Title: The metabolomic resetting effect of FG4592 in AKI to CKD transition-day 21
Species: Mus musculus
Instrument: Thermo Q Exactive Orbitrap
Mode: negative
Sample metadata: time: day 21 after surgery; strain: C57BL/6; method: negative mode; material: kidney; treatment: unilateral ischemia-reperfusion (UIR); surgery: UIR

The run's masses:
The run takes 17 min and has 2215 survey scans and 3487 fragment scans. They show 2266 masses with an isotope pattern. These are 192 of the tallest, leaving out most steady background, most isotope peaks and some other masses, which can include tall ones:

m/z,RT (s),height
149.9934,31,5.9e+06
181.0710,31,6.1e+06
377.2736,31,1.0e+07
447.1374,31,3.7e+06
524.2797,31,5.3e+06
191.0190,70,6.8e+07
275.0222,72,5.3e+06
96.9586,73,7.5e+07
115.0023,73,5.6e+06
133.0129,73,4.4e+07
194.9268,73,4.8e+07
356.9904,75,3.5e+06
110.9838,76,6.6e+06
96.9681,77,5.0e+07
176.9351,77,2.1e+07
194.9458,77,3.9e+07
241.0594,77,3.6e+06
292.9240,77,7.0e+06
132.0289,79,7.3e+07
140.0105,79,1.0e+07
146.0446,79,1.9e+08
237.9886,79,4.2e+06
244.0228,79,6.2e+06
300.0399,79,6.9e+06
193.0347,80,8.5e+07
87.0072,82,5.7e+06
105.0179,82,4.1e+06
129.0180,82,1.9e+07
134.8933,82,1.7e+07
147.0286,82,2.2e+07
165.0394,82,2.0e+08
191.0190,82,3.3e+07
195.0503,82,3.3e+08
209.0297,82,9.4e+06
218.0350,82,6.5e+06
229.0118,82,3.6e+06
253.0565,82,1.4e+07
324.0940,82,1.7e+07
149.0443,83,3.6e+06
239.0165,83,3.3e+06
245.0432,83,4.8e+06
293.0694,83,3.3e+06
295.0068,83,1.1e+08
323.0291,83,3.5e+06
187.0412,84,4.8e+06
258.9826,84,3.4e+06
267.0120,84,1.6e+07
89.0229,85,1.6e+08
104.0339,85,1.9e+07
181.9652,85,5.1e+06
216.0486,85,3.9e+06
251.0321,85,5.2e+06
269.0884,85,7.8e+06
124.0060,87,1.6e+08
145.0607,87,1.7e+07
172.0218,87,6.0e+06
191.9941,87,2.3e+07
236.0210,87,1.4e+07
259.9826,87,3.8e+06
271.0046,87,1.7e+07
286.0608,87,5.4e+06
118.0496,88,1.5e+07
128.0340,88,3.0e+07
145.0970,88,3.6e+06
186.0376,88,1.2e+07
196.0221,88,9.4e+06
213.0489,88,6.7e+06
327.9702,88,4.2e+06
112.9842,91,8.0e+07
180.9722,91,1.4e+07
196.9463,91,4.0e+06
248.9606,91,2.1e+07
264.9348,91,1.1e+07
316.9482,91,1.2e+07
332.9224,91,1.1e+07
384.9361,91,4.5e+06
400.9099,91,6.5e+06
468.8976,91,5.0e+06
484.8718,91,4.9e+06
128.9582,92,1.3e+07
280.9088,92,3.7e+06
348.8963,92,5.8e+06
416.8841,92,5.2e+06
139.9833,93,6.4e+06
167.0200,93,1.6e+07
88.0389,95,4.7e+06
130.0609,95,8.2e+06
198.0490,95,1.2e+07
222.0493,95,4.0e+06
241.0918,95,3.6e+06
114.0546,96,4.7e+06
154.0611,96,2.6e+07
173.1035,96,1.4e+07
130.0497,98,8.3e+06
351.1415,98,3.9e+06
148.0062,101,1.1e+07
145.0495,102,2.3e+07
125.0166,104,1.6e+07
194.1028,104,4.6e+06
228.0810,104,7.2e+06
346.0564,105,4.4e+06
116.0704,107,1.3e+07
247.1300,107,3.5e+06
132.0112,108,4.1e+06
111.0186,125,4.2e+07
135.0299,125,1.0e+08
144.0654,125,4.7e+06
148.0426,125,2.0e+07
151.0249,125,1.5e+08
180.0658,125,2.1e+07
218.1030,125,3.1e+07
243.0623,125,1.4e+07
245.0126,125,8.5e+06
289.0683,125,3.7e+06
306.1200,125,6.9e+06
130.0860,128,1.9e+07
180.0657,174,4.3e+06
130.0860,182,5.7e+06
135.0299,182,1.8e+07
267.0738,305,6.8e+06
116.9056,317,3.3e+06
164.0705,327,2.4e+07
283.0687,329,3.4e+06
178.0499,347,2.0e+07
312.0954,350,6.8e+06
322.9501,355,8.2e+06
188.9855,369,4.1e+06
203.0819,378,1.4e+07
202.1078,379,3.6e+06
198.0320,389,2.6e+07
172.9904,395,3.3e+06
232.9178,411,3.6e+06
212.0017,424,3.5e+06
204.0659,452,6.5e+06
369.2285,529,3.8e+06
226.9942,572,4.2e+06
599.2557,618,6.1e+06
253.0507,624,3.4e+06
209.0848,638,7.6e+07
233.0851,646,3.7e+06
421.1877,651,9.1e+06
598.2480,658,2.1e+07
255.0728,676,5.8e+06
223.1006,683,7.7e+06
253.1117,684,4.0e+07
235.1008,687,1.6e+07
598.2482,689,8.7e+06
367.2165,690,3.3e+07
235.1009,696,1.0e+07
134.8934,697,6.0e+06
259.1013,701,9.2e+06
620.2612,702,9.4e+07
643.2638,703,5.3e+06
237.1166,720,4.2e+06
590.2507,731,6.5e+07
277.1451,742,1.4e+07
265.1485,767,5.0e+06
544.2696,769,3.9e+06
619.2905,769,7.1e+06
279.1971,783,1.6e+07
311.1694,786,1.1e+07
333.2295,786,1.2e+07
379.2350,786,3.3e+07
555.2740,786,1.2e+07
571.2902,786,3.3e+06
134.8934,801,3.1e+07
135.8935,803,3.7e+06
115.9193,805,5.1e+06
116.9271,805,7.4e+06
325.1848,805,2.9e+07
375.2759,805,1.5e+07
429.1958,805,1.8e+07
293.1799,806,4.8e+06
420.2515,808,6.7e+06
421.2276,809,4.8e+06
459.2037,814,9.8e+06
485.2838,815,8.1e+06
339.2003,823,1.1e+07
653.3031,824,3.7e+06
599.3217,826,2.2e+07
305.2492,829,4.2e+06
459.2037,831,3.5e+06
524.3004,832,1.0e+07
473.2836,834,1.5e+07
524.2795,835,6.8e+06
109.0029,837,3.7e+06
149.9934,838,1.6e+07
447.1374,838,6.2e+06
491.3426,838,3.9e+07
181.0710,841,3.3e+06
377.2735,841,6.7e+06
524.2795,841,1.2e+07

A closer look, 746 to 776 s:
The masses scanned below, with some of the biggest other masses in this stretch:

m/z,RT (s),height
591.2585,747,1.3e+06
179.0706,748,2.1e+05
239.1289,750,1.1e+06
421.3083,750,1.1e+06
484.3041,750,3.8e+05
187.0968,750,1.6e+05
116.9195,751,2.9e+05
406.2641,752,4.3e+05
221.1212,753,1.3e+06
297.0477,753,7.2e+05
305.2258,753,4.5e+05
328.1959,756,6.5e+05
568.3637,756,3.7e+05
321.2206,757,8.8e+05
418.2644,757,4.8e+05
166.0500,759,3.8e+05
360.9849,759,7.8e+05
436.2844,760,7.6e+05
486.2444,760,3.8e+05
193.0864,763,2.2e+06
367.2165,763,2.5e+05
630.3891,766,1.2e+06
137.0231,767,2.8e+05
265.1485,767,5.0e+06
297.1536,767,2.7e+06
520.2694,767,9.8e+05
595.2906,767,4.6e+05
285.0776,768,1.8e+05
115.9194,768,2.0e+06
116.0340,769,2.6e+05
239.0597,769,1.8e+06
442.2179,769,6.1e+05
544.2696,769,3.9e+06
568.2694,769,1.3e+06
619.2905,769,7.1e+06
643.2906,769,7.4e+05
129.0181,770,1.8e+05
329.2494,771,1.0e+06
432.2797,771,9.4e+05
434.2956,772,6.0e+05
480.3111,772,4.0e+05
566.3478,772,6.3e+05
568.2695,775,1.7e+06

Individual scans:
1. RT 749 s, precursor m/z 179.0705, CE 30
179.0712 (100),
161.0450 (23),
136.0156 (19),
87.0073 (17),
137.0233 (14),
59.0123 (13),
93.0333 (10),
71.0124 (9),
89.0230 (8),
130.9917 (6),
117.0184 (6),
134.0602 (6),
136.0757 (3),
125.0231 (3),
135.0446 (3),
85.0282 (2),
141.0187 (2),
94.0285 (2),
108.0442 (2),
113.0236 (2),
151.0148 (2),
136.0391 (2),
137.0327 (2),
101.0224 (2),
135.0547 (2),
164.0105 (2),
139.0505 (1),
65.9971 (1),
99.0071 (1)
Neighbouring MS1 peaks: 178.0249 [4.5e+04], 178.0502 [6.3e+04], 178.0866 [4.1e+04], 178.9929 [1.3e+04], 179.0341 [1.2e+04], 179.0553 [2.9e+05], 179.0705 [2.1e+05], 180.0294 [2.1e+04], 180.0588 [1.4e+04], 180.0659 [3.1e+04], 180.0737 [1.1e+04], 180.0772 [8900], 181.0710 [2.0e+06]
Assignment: Likely formula C10H12O3 ([M-H]-, ion C10H11O3-). (p = 0.85) The spectrum may be mixed.
Fragment ions: m/z 59.0123 C2H3O2- | m/z 71.0124 C3H3O2- | m/z 85.0282 C4H5O2- | m/z 87.0073 C3H3O3- | m/z 89.0230 C3H5O3- | m/z 93.0333 C6H5O- | m/z 99.0071 C4H3O3- | m/z 101.0224 C4H5O3- | m/z 113.0236 C5H5O3- | m/z 125.0231 C6H5O3- | m/z 135.0446 C8H7O2- | m/z 137.0233 C7H5O3- | m/z 179.0712 C10H11O3- precursor
Ranked candidates for C10H12O3 [M-H]-: Propylparaben, CCCOC(=O)c1ccc(O)cc1, p=0.36 | Isopropylparaben, CC(C)OC(=O)c1ccc(O)cc1, p=0.19 | not listed, p=0.45

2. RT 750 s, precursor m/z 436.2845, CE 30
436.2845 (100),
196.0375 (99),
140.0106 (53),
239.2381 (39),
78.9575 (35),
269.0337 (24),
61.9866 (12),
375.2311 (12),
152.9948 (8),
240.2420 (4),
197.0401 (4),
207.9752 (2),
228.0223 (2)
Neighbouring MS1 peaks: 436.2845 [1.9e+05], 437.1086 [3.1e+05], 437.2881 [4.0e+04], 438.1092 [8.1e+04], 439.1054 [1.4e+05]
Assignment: Ion formula C21H43NO6P-; adduct and structure open. (p = 1.00).
Fragment ions: m/z 78.9575 O3P- | m/z 140.0106 C2H7NO4P- | m/z 152.9948 C3H6O5P- | m/z 239.2381 C16H31O- | m/z 375.2311 C19H36O5P-

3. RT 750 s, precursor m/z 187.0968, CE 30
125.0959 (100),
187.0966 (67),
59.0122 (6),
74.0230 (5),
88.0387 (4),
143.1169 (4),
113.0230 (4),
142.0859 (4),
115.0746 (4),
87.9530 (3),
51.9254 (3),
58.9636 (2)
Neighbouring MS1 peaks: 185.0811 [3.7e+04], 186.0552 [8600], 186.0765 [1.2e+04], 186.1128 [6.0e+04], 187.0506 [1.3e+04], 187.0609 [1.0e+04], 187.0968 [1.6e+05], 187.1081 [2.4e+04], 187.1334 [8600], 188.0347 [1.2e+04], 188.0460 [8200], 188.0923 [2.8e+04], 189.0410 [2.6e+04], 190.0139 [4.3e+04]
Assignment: Likely formula C9H16O4 ([M-H]-, ion C9H15O4-). (p = 0.71).
Fragment ions: m/z 59.0122 C2H3O2- | m/z 125.0959 C8H13O- | m/z 187.0966 C9H15O4- precursor

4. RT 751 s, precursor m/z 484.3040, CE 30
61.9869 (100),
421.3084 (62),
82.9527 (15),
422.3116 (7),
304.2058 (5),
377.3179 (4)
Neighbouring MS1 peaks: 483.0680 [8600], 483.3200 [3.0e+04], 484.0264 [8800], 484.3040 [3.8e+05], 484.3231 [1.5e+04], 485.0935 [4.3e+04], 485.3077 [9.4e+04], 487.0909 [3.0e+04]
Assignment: Formula candidates: C29H42NO5- 0.75. If C29H42NO5-: fragment formulas: 377.3179 C28H41-, 304.2058 C22H26N-.

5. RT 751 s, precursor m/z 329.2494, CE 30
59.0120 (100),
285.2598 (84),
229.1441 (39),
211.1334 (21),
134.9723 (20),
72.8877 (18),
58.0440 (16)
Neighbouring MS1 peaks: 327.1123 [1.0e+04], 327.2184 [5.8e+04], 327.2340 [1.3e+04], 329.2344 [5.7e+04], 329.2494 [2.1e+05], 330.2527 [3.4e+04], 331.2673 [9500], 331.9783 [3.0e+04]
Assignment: Mass differences fit CO2 to 285.2598. Low-mass fragments fit 59.0120 C2H3O2-.

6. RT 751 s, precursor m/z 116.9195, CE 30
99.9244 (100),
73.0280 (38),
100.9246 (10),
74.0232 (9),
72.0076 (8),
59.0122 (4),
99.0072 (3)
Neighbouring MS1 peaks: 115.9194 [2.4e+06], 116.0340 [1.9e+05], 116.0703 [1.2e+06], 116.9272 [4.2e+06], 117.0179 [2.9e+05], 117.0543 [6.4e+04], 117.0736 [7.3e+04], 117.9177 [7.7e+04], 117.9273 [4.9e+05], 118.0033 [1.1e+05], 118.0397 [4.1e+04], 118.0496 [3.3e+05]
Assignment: No confident match or formula. The spectrum may be mixed.

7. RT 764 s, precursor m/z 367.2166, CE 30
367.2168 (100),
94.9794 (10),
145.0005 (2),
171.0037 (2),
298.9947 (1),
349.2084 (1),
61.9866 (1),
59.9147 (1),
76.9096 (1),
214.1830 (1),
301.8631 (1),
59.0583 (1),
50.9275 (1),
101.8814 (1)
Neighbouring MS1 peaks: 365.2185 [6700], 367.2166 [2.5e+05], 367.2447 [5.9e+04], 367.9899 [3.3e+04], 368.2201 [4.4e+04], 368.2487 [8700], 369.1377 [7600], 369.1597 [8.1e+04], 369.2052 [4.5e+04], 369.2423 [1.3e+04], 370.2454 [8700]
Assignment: Formula candidates: C16H36N2O3PS- 0.11.

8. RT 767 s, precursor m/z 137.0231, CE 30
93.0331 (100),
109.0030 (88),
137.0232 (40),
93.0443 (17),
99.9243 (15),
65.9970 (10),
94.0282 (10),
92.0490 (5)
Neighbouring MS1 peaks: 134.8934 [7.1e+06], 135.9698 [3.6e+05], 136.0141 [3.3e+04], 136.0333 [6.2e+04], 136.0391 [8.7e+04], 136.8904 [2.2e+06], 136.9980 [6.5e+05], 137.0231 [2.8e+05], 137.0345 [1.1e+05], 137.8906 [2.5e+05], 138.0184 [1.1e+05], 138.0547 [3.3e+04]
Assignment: Likely formula C7H6O3 ([M-H]-, ion C7H5O3-). The spectrum may be mixed.

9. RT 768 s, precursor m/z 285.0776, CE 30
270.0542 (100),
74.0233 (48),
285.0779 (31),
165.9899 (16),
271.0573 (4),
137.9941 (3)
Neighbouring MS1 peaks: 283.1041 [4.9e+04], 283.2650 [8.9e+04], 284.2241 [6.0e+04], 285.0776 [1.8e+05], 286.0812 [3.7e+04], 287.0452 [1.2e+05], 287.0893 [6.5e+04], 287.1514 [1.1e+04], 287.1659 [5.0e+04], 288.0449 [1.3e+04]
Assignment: Low-mass fragments fit 74.0233 C2H4NO2-.

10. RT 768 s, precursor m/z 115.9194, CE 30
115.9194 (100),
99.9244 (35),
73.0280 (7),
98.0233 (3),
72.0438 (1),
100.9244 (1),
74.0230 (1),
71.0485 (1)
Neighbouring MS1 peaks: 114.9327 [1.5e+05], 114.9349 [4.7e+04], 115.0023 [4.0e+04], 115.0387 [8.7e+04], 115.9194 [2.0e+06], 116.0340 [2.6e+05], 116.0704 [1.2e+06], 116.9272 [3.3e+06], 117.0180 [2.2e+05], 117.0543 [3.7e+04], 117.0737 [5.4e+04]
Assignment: Reads as inorganic or metal-containing ion. (p = 0.80)

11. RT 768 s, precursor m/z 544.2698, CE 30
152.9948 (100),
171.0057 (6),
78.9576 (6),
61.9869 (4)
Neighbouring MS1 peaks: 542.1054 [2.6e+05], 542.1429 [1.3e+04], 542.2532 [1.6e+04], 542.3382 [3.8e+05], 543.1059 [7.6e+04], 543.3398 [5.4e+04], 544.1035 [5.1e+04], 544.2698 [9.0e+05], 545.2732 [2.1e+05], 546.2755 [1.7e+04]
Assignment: A weak lead: LPS 20:4, C26H44NO9P, [M-H]-. (p = 0.54).
Fragment ions: m/z 78.9576 O3P- | m/z 152.9948 C3H6O5P-

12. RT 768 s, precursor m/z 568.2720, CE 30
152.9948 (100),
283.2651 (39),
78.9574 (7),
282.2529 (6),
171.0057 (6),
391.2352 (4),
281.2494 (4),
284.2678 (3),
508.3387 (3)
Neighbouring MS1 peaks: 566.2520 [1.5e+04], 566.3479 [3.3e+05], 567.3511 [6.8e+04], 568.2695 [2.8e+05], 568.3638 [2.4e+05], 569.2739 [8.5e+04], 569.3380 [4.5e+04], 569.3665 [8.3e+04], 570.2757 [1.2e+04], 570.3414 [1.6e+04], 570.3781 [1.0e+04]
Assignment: A weak lead: LPS 22:6, C28H44NO9P, [M-H]-. (p = 0.51).
Fragment ions: m/z 78.9574 O3P- | m/z 152.9948 C3H6O5P- | m/z 391.2352 C23H36O3P-

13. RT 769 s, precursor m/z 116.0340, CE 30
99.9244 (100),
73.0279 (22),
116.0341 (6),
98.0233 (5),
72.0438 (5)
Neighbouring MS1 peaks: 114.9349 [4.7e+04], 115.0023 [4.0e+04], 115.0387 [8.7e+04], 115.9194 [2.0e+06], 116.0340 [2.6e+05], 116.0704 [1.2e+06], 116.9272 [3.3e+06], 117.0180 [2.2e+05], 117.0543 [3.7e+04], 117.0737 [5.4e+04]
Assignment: Ion formula C4H6NO3-; adduct and structure open. A better scan would help confirm this. The spectrum may be mixed.

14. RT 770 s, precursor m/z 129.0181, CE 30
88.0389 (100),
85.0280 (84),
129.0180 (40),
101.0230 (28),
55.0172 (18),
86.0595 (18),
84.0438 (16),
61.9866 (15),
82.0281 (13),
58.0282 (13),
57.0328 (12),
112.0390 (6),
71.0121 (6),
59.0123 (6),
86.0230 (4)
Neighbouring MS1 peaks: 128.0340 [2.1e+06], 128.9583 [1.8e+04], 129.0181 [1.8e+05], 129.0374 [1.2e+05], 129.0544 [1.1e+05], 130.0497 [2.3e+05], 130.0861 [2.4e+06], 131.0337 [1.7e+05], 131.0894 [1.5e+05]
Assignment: Mass differences fit CO2 to 85.0280. Low-mass fragments fit 71.0121 C3H3O2-, 59.0123 C2H3O2-, 57.0328 C3H5O-, 55.0172 C3H3O-. The spectrum may be mixed.

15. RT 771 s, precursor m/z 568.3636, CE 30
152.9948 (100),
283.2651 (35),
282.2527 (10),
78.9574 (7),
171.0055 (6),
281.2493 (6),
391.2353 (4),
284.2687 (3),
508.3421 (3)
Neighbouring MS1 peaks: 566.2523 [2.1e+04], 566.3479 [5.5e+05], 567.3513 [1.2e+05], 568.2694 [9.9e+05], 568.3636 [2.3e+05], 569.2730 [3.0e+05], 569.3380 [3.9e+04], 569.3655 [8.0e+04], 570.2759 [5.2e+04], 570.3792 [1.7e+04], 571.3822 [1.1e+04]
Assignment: Probably LPC 18:0, C26H54NO7P, as [M+HCOO]-. A better scan would help confirm this. (p = 0.89) The spectrum may be mixed.
Fragment ions: m/z 78.9574 O3P- | m/z 152.9948 C3H6O5P-

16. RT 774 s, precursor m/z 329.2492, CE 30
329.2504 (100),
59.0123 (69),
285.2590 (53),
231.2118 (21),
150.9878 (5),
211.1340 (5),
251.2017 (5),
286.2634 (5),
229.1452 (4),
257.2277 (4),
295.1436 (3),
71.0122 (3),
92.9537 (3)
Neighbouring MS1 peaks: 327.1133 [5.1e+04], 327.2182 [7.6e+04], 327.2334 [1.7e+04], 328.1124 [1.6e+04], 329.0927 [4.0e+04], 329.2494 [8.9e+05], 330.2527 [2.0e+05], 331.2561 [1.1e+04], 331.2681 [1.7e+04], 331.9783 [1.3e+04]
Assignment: Mass differences fit CO2 to 285.2590. Formula candidates: C22H33O2- 0.80. The first would be C22H34O2 as [M-H]-. If C22H33O2-: assigned ions: 285.2590 C21H33-, 257.2277 C19H29-, 251.2017 C16H27O2-, 231.2118 C17H27-, 59.0123 C2H3O2-.

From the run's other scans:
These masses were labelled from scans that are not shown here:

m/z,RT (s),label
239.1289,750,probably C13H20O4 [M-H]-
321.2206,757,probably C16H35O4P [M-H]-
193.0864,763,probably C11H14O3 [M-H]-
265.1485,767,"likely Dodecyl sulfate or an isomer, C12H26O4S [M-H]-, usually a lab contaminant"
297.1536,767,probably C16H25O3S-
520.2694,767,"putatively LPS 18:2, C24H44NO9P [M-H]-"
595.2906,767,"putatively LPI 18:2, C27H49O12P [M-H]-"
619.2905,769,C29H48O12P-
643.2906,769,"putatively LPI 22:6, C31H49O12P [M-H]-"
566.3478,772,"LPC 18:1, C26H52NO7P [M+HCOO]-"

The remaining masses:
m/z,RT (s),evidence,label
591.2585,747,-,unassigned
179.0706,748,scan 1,probably C10H12O3 [M-H]- (the spectrum may be mixed)
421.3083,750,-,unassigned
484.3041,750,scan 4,unassigned
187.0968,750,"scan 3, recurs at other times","probably C9H16O4 [M-H]- (perhaps background, or a peak's tail)"
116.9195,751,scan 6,unassigned
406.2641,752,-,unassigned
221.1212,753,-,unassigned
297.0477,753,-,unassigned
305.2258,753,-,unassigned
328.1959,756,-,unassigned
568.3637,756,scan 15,"likely LPC 18:0, C26H54NO7P [M+HCOO]- (the spectrum may be mixed)"
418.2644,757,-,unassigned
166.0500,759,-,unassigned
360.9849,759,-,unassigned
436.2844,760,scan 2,C21H43NO6P-
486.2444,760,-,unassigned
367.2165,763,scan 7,unassigned
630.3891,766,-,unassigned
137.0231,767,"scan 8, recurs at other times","probably C7H6O3 [M-H]- (the spectrum may be mixed) (perhaps background, or a peak's tail)"
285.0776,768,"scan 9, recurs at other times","unassigned (perhaps background, or a peak's tail)"
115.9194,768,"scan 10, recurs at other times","probably an inorganic or metal-containing ion (perhaps background, or a peak's tail)"
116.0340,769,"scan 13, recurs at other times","probably C4H6NO3- (the spectrum may be mixed) (perhaps background, or a peak's tail)"
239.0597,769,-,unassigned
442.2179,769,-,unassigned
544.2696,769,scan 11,"tentatively LPS 20:4, C26H44NO9P [M-H]-"
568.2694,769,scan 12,"tentatively LPS 22:6, C28H44NO9P [M-H]-"
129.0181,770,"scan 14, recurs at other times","unassigned (perhaps background, or a peak's tail)"
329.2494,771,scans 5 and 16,unassigned
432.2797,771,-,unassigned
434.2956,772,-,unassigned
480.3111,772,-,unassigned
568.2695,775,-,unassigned